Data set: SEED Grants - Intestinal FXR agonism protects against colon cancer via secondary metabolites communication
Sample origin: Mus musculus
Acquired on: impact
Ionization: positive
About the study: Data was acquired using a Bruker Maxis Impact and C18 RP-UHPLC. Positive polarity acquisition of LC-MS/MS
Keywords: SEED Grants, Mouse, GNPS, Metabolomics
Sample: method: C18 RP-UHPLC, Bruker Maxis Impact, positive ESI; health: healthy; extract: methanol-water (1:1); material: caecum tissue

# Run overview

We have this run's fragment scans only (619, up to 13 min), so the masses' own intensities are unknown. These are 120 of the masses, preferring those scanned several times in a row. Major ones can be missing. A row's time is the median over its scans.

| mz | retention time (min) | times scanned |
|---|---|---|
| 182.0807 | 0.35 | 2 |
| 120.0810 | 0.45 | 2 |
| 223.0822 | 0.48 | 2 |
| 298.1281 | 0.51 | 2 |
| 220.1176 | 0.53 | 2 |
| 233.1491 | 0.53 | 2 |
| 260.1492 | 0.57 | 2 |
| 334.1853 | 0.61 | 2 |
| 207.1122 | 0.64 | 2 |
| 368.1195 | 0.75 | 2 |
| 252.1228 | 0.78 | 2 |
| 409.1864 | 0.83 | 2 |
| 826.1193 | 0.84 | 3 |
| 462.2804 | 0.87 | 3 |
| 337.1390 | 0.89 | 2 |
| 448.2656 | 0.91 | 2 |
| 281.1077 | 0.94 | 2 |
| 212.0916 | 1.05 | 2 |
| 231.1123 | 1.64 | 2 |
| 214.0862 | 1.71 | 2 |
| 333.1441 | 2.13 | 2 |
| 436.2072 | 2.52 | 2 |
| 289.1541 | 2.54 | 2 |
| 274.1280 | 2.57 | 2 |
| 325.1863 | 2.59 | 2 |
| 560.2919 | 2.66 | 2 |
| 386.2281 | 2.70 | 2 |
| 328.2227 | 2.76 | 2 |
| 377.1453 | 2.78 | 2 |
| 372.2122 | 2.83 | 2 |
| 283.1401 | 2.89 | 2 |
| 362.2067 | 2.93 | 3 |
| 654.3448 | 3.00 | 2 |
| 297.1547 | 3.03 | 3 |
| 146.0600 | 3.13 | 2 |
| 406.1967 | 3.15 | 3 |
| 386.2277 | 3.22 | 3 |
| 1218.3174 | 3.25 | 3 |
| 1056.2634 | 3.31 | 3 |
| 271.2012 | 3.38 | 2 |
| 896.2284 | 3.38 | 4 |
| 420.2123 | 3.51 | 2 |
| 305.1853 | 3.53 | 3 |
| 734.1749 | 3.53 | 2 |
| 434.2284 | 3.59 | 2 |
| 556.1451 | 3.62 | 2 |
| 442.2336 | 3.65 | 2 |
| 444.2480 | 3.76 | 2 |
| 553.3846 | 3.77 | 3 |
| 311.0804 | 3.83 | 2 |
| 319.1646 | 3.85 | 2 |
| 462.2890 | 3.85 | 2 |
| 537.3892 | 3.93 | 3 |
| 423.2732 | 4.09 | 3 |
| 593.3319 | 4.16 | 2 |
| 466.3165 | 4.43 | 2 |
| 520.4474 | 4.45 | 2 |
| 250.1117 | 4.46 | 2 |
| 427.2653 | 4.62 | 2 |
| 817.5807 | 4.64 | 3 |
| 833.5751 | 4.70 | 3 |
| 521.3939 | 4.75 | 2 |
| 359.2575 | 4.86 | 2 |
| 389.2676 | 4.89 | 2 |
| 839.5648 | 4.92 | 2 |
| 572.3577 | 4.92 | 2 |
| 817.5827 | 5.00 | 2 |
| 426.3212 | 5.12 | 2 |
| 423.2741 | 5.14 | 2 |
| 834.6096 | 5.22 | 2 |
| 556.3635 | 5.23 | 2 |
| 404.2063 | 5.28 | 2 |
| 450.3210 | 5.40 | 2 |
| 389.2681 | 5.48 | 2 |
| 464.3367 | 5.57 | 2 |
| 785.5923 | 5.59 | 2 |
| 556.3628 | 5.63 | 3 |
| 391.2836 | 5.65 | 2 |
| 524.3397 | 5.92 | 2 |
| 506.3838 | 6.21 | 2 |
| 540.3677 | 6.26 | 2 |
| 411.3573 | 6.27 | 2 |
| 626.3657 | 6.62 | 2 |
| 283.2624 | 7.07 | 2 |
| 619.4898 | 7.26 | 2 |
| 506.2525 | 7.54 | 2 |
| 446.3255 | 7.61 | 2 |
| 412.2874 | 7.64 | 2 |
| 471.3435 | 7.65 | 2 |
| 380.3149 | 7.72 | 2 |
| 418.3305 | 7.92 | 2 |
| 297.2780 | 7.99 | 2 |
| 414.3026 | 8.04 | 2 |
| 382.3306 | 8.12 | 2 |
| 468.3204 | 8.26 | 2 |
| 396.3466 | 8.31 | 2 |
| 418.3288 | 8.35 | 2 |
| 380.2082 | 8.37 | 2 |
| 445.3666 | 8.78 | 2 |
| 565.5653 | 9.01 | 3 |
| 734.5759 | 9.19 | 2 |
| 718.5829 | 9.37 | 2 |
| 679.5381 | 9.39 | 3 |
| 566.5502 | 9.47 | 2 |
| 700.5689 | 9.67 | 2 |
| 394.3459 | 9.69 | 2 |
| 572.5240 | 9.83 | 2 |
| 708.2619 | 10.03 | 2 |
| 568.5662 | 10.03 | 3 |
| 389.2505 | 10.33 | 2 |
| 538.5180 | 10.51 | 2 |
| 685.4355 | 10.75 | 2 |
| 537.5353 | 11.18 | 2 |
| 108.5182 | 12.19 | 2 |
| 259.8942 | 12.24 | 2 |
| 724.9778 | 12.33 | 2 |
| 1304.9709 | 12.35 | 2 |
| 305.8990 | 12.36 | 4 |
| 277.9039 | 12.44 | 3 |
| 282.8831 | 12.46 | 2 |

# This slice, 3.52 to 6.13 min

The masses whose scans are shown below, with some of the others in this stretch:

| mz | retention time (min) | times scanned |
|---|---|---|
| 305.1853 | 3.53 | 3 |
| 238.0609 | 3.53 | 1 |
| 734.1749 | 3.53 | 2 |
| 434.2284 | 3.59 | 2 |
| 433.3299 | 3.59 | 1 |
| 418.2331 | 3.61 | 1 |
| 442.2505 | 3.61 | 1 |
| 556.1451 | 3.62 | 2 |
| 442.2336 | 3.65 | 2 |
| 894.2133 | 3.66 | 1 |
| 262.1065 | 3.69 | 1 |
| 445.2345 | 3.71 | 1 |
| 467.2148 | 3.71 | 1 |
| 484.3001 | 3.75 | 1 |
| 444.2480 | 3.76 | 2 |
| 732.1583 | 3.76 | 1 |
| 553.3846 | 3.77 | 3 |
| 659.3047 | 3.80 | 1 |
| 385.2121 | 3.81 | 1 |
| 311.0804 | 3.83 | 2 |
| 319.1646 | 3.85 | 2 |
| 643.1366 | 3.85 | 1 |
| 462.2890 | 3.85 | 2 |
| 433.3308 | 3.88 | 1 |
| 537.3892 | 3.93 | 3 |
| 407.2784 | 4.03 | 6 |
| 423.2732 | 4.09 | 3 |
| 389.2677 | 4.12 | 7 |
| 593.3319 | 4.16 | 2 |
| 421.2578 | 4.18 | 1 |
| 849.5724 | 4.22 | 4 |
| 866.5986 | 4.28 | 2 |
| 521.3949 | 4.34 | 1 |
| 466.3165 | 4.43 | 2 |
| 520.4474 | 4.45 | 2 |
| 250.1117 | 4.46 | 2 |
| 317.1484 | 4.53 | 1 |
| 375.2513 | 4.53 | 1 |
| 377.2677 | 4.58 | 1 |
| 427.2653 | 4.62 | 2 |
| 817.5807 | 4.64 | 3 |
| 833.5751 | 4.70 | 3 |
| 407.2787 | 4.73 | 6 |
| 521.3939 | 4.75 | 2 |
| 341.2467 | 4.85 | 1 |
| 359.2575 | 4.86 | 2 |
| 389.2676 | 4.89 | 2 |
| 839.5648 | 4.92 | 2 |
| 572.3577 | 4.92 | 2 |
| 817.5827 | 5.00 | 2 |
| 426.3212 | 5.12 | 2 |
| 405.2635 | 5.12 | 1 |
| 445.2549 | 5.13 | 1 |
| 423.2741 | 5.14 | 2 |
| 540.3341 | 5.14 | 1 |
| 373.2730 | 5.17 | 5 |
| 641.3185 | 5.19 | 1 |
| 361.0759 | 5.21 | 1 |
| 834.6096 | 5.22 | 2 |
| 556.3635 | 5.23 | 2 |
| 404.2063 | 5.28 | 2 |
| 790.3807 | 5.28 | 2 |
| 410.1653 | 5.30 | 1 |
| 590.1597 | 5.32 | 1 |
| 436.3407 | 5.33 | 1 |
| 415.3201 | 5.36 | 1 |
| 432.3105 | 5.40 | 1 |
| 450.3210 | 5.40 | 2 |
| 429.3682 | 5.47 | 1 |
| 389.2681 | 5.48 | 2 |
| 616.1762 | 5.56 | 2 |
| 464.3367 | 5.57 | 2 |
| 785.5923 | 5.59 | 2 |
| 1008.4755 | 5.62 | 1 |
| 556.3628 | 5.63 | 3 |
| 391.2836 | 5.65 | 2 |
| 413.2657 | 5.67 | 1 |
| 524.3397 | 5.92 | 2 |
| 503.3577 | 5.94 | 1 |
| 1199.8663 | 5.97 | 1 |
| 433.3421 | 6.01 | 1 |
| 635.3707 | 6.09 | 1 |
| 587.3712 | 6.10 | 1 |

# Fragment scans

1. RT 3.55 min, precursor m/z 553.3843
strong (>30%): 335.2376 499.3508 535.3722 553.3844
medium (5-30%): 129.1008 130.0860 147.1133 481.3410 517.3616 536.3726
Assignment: Likely formula C30H52N2O7 ([M+H]+, ion C30H53N2O7+). Estimated probability 0.97.
Possible structures for C30H52N2O7 [M+H]+ (probability): CC(CCC(=O)NC(CCCCN)C(=O)O)C1CCC2C3C(O)C(O)C4CC(O)CCC4(C)C3CC(O)C12C (in silico) (0.10); CC(CCC(=O)NC(CCCCN)C(=O)O)C1CCC2C3C(O)CC4CC(O)CC(O)C4(C)C3CC(O)C12C (in silico) (0.04); other (0.86)
Peaks: 130.0860 C6H12NO2+; 147.1133 C6H15N2O2+; 481.3410 C30H45N2O3+; 499.3508 C30H47N2O4+; 517.3616 C30H49N2O5+; 535.3722 C30H51N2O6+; 553.3844 C30H53N2O7+ (precursor)

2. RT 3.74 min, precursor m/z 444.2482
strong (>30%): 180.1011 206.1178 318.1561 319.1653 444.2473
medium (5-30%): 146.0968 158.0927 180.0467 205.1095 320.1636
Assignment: Fragments with one fitting formula: 146.0968 C10H12N+. No confident formula. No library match.

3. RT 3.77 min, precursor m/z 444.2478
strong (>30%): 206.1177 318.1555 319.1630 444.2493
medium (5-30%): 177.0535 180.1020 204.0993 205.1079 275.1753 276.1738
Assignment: No confident formula. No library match.

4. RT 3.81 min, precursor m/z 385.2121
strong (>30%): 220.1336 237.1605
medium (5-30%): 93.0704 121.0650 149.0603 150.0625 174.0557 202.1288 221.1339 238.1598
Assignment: Composition C22H29N2O4+; not identified further. Estimated probability 0.99.
Peaks: 93.0704 C7H9+; 121.0650 C8H9O+; 149.0603 C9H9O2+; 174.0557 C10H8NO2+; 220.1336 C13H18NO2+; 237.1605 C13H21N2O2+; 238.1598 C17H20N+

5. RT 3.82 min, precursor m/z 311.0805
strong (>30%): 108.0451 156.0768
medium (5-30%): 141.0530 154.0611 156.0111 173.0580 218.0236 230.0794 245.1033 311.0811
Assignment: [M+H]+ of C12H14N4O4S, probably Sulfadimethoxine, COc1cc(NS(=O)(=O)c2ccc(N)cc2)nc(OC)n1. Estimated probability 0.78.
Possible structures for C12H14N4O4S [M+H]+ (probability): Sulfadimethoxine, COc1cc(NS(=O)(=O)c2ccc(N)cc2)nc(OC)n1 (0.78); sulphamoprine, COc1cc(OC)nc(NS(=O)(=O)c2ccc(N)cc2)n1 (0.09); Sulfadoxine, COc1ncnc(NS(=O)(=O)c2ccc(N)cc2)c1OC (0.05); other (0.08)
Peaks: 108.0451 C6H6NO+; 154.0611 C6H8N3O2+ from *Nc1cc(OC)nc(OC)n1; 156.0111 C6H6NO2S+ from *S(=O)(=O)c1ccc(N)cc1; 156.0768 C6H10N3O2+ from *Nc1cc(OC)nc(OC)n1; 173.0580 C9H7N3O+•; 218.0236 C6H8N3O4S+ from *S(=O)(=O)Nc1cc(OC)nc(OC)n1; 245.1033 C12H13N4O2+; 311.0811 C12H15N4O4S+ (precursor)

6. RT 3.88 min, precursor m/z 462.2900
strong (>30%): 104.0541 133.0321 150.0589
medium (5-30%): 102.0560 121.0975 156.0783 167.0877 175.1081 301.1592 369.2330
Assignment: Fragments with one fitting formula: 121.0975 C4H13N2O2+. No confident formula. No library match.

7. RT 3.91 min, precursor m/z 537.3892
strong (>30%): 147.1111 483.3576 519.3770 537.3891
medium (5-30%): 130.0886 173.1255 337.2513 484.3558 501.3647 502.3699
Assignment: Tentatively Lys-CA, CC(CCC(=O)NC(CCCCN)C(=O)O)C1CCC2C3C(O)CC4CC(O)CCC4(C)C3CC(O)C12C or a related isomer (C30H52N2O6, [M+H]+).

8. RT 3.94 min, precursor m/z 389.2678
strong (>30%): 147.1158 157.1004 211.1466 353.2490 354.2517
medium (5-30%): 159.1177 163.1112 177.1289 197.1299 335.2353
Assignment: Composition C24H37O4+; not identified further.

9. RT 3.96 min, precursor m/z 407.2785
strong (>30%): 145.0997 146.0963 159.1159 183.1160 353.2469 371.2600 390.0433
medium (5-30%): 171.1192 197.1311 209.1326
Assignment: Losses from the precursor: 3 H2O to 353.2469. Fragments with one fitting formula: 146.0963 C10H12N+. No confident formula. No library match.

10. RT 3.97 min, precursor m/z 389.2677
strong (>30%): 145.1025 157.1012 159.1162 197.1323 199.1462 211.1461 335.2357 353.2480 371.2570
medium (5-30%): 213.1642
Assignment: [M+H-2H2O]+ of C24H40O6; probably CC(CCC(=O)O)C1CCC2C3C(O)C(O)C4CC(O)CCC4(C)C3CC(O)C12C or a near isomer.

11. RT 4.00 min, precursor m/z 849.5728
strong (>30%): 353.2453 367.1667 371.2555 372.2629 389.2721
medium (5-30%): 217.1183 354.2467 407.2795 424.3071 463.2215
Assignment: Ion formula probably C48H81O12+.

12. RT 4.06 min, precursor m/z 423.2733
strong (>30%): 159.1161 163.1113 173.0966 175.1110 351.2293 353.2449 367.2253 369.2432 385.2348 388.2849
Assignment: Likely formula C24H38O6 ([M+H]+, ion C24H39O6+).

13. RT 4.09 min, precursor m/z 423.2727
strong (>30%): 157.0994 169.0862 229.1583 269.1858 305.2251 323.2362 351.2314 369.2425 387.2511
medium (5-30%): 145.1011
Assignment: Composition C24H39O6+; not identified further. Estimated probability 0.97. Likely class: Steroids and steroid derivatives.
Possible structures for C24H38O6 [M+H]+ (probability): CC(CCC(=O)O)C1CCC2C3C(O)CC4CC(O)CCC4(C)C3C(=O)C(O)C12C (0.11); CC(CCC(=O)O)C1CCC2C3C(=O)C(O)C4CC(O)CCC4(C)C3CC(O)C12C (0.03); other (0.86)
Peaks: 145.1011 C11H13+; 169.0862 C9H13O3+; 229.1583 C16H21O+; 305.2251 C23H29+; 323.2362 C23H31O+; 351.2314 C24H31O2+; 369.2425 C24H33O3+; 387.2511 C24H35O4+

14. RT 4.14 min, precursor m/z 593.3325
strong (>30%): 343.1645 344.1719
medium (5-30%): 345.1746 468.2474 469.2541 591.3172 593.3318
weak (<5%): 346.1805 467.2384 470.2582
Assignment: Likely formula C33H44N4O6 ([M+H]+, ion C33H45N4O6+). Estimated probability 0.88.
Possible structures for C33H44N4O6 [M+H]+ (probability): CCC1=C(C)C(=O)NC1CC1=NC(=Cc2[nH]c(CC3NC(=O)C(CC)C3C)c(C)c2CCC(=O)O)C(CCC(=O)O)=C1C (in silico) (0.12); CCC=C(C)C(Cc1[nH]c(C=C2N=C(CC3NC(=O)C(C)=C3CC)C(C)=C2CCC(=O)O)c(CCC(=O)O)c1C)NC=O (0.04); other (0.84)
Peaks: 343.1645 C19H23N2O4+; 344.1719 C19H24N2O4+•; 468.2474 C26H34N3O5+; 593.3318 C33H45N4O6+ (precursor)

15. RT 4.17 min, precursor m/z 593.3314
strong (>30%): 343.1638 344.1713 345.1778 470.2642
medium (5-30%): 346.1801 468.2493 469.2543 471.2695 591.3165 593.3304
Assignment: Likely formula C33H44N4O6 ([M+H]+, ion C33H45N4O6+). Estimated probability 0.97. Likely class: Tetrapyrroles and derivatives.
Possible structures for C33H44N4O6 [M+H]+ (probability): Urobilinogen, CCC1=C(C)C(Cc2[nH]c(Cc3[nH]c(CC4NC(=O)C(C)=C4CC)c(C)c3CCC(=O)O)c(CCC(=O)O)c2C)NC1=O (0.49); CCC1=C(C)C(Cc2[nH]c(Cc3[nH]c(CC4NC(=O)C(CC)=C4C)c(C)c3CCC(=O)O)c(CCC(=O)O)c2C)NC1=O (0.03); CCC=C(C)C(Cc1[nH]c(C=C2N=C(CC3NC(=O)C(C)=C3CC)C(C)=C2CCC(=O)O)c(CCC(=O)O)c1C)NC=O (0.03); other (0.45)
Peaks: 343.1638 C19H23N2O4+; 344.1713 C19H24N2O4+•; 345.1778 C14H25N4O6+; 468.2493 C26H34N3O5+; 470.2642 C26H36N3O5+; 593.3304 C33H45N4O6+ (precursor)

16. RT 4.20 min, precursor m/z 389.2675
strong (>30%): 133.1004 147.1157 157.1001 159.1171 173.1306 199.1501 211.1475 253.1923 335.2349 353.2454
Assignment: Composition C24H37O4+; not identified further.

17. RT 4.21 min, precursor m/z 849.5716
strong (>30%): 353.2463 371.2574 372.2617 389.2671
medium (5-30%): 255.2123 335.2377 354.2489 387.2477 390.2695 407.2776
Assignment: Composition C48H81O12+; not identified further. Estimated probability 0.99. Likely class: Steroids and steroid derivatives.
Peaks: 335.2377 C24H31O+; 353.2463 C24H33O2+; 371.2574 C24H35O3+; 389.2671 C24H37O4+; 407.2776 C24H39O5+

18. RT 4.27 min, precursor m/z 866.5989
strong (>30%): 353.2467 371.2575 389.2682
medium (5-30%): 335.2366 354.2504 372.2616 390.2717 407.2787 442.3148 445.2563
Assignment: Ion formula probably C48H84NO12+. Another ion of the same compound would help confirm this. Estimated probability 0.83.
Peaks: 335.2366 C24H31O+; 353.2467 C24H33O2+; 371.2575 C24H35O3+; 389.2682 C24H37O4+; 407.2787 C24H39O5+; 442.3148 C24H44NO6+; 445.2563 C26H37O6+

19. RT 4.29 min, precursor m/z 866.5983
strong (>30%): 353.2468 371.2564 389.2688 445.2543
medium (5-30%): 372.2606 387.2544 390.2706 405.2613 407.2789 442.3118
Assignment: Composition C48H84NO12+; not identified further. Another ion of the same compound would help confirm this. Estimated probability 0.93.
Peaks: 353.2468 C24H33O2+; 371.2564 C24H35O3+; 387.2544 C27H33NO+•; 389.2688 C24H37O4+; 407.2789 C24H39O5+; 442.3118 C31H40NO+

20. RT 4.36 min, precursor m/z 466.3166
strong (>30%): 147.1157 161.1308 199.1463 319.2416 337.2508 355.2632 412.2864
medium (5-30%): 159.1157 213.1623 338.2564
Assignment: Likely formula C26H40O6 ([M+NH4]+, ion C26H44NO6+). Estimated probability 0.87. Likely class: Steroids and steroid derivatives. A better scan would help confirm this.
Possible structures for C26H43NO6 [M+H]+ (probability): CC(CCC(=O)NCC(=O)O)C1CCC2C3(O)CCC4CC(O)CCC4(C)C3CC(O)C12C (0.07); glycohyocholic acid, CC(CCC(=O)NCC(=O)O)C1CCC2C3C(O)C(O)C4CC(O)CCC4(C)C3CCC12C (0.06); CC(CCC(=O)NCC(=O)O)C1CCC2C3CC(O)C4CC(O)CCC4(C)C3CC(O)C12C (0.05); other (0.82)
Peaks: 147.1157 C11H15+; 159.1157 C12H15+; 319.2416 C24H31+; 337.2508 C24H33O+; 355.2632 C24H35O2+

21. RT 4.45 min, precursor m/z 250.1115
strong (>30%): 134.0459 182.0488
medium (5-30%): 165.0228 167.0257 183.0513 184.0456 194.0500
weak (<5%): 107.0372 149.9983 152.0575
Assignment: Likely formula C11H15N5S ([M+H]+, ion C11H16N5S+). Estimated probability 0.98. Likely class: Imidazopyrimidines.
Possible structures for C11H15N5S [M+H]+ (probability): N-(3-methylbut-2-enyl)-2-methylsulfanyl-7H-purin-6-amine, CSc1nc(NCC=C(C)C)c2[nH]cnc2n1 (0.34); other (0.66)
Peaks: 134.0459 C5H4N5+; 165.0228 C6H5N4S+; 182.0488 C6H8N5S+; 194.0500 C7H8N5S+

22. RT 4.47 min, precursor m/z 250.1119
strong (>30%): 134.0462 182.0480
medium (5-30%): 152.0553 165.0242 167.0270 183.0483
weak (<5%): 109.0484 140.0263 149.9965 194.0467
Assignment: Ion formula probably C11H16N5S+. A better scan would help confirm this.

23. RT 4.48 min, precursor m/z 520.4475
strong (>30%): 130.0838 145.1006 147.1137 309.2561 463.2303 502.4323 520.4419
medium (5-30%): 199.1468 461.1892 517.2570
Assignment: Ion formula probably C31H58N3O3+. A better scan would help confirm this.

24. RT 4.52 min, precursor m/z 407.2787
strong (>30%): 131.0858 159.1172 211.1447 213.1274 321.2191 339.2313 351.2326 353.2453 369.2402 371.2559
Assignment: Composition C24H39O5+; not identified further.

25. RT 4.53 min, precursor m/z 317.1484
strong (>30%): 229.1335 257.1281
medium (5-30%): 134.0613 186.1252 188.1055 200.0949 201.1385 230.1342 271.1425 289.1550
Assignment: Likely formula C17H20N2O4 ([M+H]+, ion C17H21N2O4+). Estimated probability 0.93.
Peaks: 201.1385 C13H17N2+; 229.1335 C14H17N2O+; 257.1281 C15H17N2O2+; 289.1550 C16H21N2O3+

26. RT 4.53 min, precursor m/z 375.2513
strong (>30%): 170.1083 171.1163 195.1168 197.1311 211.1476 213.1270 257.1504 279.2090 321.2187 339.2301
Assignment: Composition C23H35O4+; not identified further.

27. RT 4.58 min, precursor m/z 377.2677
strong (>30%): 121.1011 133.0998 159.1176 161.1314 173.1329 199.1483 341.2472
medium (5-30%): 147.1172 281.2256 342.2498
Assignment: Composition C23H37O4+; not identified further. Another ion of the same compound would help confirm this. Estimated probability 0.98.
Peaks: 121.1011 C9H13+; 147.1172 C11H15+; 159.1176 C12H15+; 161.1314 C12H17+; 173.1329 C13H17+; 199.1483 C15H19+; 281.2256 C21H29+; 341.2472 C23H33O2+

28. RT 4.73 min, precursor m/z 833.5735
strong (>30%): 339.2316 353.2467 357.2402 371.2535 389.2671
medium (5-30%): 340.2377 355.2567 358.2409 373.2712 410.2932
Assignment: No confident formula. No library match.

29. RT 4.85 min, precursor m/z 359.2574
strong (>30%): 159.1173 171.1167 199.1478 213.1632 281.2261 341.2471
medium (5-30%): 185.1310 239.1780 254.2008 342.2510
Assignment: Composition C23H35O3+; not identified further. Estimated probability 1.00.
Peaks: 159.1173 C12H15+; 171.1167 C13H15+; 199.1478 C15H19+; 213.1632 C16H21+; 281.2261 C21H29+; 341.2471 C23H33O2+

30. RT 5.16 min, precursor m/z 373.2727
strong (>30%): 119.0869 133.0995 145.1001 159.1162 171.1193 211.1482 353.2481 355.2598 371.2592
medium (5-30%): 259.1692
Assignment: Composition C24H37O3+; not identified further.

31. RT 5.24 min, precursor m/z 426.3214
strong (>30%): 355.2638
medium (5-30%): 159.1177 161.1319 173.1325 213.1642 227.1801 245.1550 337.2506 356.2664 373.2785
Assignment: [M+NH4]+ of C24H40O5; probably cholic acid, CC(CCC(=O)O)C1CCC2C3C(O)CC4CC(O)CCC4(C)C3CC(O)C12C or a near isomer. Estimated probability 0.83. Likely class: Steroids and steroid derivatives. A better scan would help confirm this.
Possible structures for C24H40O5 [M+NH4]+ (probability): cholic acid, CC(CCC(=O)O)C1CCC2C3C(O)CC4CC(O)CCC4(C)C3CC(O)C12C (0.25); 1beta,3alpha,7alpha-Trihydroxy-5beta-cholan-24-oic Acid, CC(CCC(=O)O)C1CCC2C3C(O)CC4CC(O)CC(O)C4(C)C3CCC12C (0.08); avicholic acid, CC(CCC(=O)O)C1C(O)CC2C3C(O)CC4CC(O)CCC4(C)C3CCC21C (0.05); CC(CCC(=O)O)C1CC(O)C2C3CCC4CC(O)CCC4(C)C3C(O)CC12C (0.03); other (0.59)
Peaks: 161.1319 C12H17+; 173.1325 C13H17+; 213.1642 C16H21+; 227.1801 C17H23+; 355.2638 C24H35O2+

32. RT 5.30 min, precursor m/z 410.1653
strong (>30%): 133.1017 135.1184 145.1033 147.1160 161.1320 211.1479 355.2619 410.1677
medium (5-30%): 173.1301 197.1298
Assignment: Fragments with one fitting formula: 161.1320 C12H17+, 147.1160 C11H15+. No confident formula. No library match.

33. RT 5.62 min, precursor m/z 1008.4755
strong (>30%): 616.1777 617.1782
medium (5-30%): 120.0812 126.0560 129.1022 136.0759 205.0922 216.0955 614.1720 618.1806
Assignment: Fragments with one fitting formula: 136.0759 C8H10NO+, 129.1022 C6H13N2O+, 120.0812 C8H10N+. No confident formula. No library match.

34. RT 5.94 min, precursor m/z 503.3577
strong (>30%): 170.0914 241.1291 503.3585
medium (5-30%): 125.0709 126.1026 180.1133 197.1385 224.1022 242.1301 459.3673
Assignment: Likely formula C28H46N4O4 ([M+H]+, ion C28H47N4O4+). Estimated probability 0.89.
Possible structures for C28H46N4O4 [M+H]+ (probability): CCCCCC=CCC=CCCCCCCCC(=O)NCCC(=O)NC(Cc1cncn1C)C(=O)O (in silico) (0.22); other (0.78)
Peaks: 125.0709 C6H9N2O+; 126.1026 C6H12N3+; 170.0914 C7H12N3O2+; 180.1133 C9H14N3O+; 224.1022 C10H14N3O3+; 241.1291 C10H17N4O3+; 459.3673 C27H47N4O2+; 503.3585 C28H47N4O4+ (precursor)

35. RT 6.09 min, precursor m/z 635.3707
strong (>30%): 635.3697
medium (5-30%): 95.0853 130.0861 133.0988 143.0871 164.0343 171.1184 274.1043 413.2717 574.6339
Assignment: Fragments with one fitting formula: 130.0861 C6H12NO2+, 95.0853 C7H11+. No confident formula. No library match.

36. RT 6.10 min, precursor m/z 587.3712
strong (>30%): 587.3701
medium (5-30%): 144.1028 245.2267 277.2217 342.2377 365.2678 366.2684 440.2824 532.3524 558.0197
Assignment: No confident formula. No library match.

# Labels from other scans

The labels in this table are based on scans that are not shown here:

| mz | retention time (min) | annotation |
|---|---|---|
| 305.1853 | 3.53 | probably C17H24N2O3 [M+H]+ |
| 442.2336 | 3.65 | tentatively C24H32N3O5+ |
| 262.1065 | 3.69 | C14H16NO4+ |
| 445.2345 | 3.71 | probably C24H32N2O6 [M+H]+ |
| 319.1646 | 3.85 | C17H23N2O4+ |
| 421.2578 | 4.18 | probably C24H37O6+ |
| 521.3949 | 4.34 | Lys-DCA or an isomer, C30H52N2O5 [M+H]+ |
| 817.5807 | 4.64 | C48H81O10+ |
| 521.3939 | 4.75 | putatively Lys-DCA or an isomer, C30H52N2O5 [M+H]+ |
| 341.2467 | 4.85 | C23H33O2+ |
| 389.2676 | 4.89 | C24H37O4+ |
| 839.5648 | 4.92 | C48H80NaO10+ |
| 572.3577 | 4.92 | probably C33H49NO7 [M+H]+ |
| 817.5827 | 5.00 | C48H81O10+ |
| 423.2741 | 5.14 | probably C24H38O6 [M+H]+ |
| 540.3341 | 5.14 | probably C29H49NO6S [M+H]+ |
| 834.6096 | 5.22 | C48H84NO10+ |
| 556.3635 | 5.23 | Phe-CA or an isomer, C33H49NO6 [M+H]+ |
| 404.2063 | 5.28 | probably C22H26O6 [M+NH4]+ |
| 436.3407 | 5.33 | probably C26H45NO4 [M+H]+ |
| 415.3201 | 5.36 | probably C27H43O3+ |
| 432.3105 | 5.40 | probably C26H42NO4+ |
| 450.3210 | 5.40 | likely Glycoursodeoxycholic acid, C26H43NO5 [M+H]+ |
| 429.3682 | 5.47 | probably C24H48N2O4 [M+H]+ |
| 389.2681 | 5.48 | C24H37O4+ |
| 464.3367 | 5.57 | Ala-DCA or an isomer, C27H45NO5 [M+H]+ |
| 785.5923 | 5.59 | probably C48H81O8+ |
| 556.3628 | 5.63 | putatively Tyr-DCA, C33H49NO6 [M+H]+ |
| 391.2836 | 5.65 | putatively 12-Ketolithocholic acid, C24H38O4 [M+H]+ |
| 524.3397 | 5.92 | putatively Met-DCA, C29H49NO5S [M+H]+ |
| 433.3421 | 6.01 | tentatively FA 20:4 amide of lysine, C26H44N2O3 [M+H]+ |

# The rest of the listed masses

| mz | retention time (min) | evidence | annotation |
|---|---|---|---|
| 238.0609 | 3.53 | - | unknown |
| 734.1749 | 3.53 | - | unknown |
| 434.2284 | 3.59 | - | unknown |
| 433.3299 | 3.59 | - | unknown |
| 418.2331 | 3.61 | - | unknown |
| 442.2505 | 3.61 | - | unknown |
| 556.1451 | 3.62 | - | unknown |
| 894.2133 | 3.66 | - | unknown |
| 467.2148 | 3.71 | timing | probably [M+Na]+ of the molecule that gives 445.2345 (C24H32N2O6) |
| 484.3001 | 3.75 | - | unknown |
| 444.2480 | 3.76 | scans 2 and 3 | unknown |
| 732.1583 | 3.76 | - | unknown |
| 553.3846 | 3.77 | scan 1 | probably C30H52N2O7 [M+H]+ |
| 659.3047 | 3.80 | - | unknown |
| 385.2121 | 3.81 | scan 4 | C22H29N2O4+ |
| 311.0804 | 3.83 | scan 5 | likely Sulfadimethoxine, C12H14N4O4S [M+H]+, often an added standard |
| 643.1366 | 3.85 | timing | probably [2M+Na]+ of the molecule that gives 311.0804 (likely Sulfadimethoxine), often an added standard |
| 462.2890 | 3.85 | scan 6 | unknown |
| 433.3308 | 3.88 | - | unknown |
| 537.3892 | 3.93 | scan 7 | tentatively Lys-CA or an isomer, C30H52N2O6 [M+H]+ |
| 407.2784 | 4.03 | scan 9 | unknown |
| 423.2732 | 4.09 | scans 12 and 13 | probably C24H38O6 [M+H]+ |
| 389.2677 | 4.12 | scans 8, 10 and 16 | likely CC(CCC(=O)O)C1CCC2C3C(O)C(O)C4CC(O)CCC4(C)C3CC(O)C12C or an isomer, C24H40O6 [M+H-2H2O]+ |
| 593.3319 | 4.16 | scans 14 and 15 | probably C33H44N4O6 [M+H]+ |
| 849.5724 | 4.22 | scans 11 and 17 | tentatively C48H81O12+ |
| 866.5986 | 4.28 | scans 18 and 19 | tentatively C48H84NO12+ |
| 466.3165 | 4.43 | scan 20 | probably C26H40O6 [M+NH4]+ |
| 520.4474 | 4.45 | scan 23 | tentatively C31H58N3O3+ |
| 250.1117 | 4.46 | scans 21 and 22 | probably C11H15N5S [M+H]+ |
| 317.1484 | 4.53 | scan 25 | probably C17H20N2O4 [M+H]+ |
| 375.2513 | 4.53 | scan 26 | probably C23H35O4+ |
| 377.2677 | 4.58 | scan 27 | probably C23H37O4+ |
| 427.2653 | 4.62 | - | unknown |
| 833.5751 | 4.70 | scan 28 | unknown |
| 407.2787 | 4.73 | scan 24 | probably C24H39O5+ |
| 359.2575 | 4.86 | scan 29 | C23H35O3+ |
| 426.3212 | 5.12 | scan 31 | likely cholic acid or an isomer, C24H40O5 [M+NH4]+ |
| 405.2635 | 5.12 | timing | probably [M+H-H2O]+ of the molecule that gives 423.2741 (C24H38O6) |
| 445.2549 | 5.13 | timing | probably [M+Na]+ of the molecule that gives 423.2741 (C24H38O6) |
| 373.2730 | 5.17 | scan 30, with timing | probably [M+H-2H2O]+ of the molecule that gives 426.3212 (likely cholic acid or an isomer) |
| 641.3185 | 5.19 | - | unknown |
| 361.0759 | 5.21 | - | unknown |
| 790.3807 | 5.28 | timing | probably [2M+NH4]+ of the molecule that gives 404.2063 (C22H26O6) |
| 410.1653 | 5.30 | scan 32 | unknown |
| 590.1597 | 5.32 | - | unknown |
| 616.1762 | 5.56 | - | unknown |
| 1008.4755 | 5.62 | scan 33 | unknown |
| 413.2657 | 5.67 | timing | probably [M+Na]+ of the molecule that gives 391.2836 (putatively 12-Ketolithocholic acid) |
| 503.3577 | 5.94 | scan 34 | probably C28H46N4O4 [M+H]+ |
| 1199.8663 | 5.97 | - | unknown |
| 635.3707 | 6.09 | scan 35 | unknown |
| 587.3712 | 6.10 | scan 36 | unknown |

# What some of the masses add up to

- At 3.71 min, 2 masses probably come from one molecule, C24H32N2O6: 445.2345 [M+H]+ and 467.2148 [M+Na]+.
- At 3.83 min, 2 masses probably come from one molecule, likely Sulfadimethoxine (C12H14N4O4S), often an added standard: 311.0804 [M+H]+ and 643.1366 [2M+Na]+.
- At 5.12 min, 2 masses probably come from one molecule, likely cholic acid or an isomer (C24H40O5): 426.3212 [M+NH4]+ and 373.2730 [M+H-2H2O]+.
- At 5.14 min, 3 masses probably come from one molecule, C24H38O6: 423.2741 [M+H]+, 445.2549 [M+Na]+ and 405.2635 [M+H-H2O]+.
- At 5.28 min, 2 masses probably come from one molecule, C22H26O6: 404.2063 [M+NH4]+ and 790.3807 [2M+NH4]+.
- At 5.65 min, 2 masses probably come from one molecule, putatively 12-Ketolithocholic acid (C24H38O4): 391.2836 [M+H]+ and 413.2657 [M+Na]+.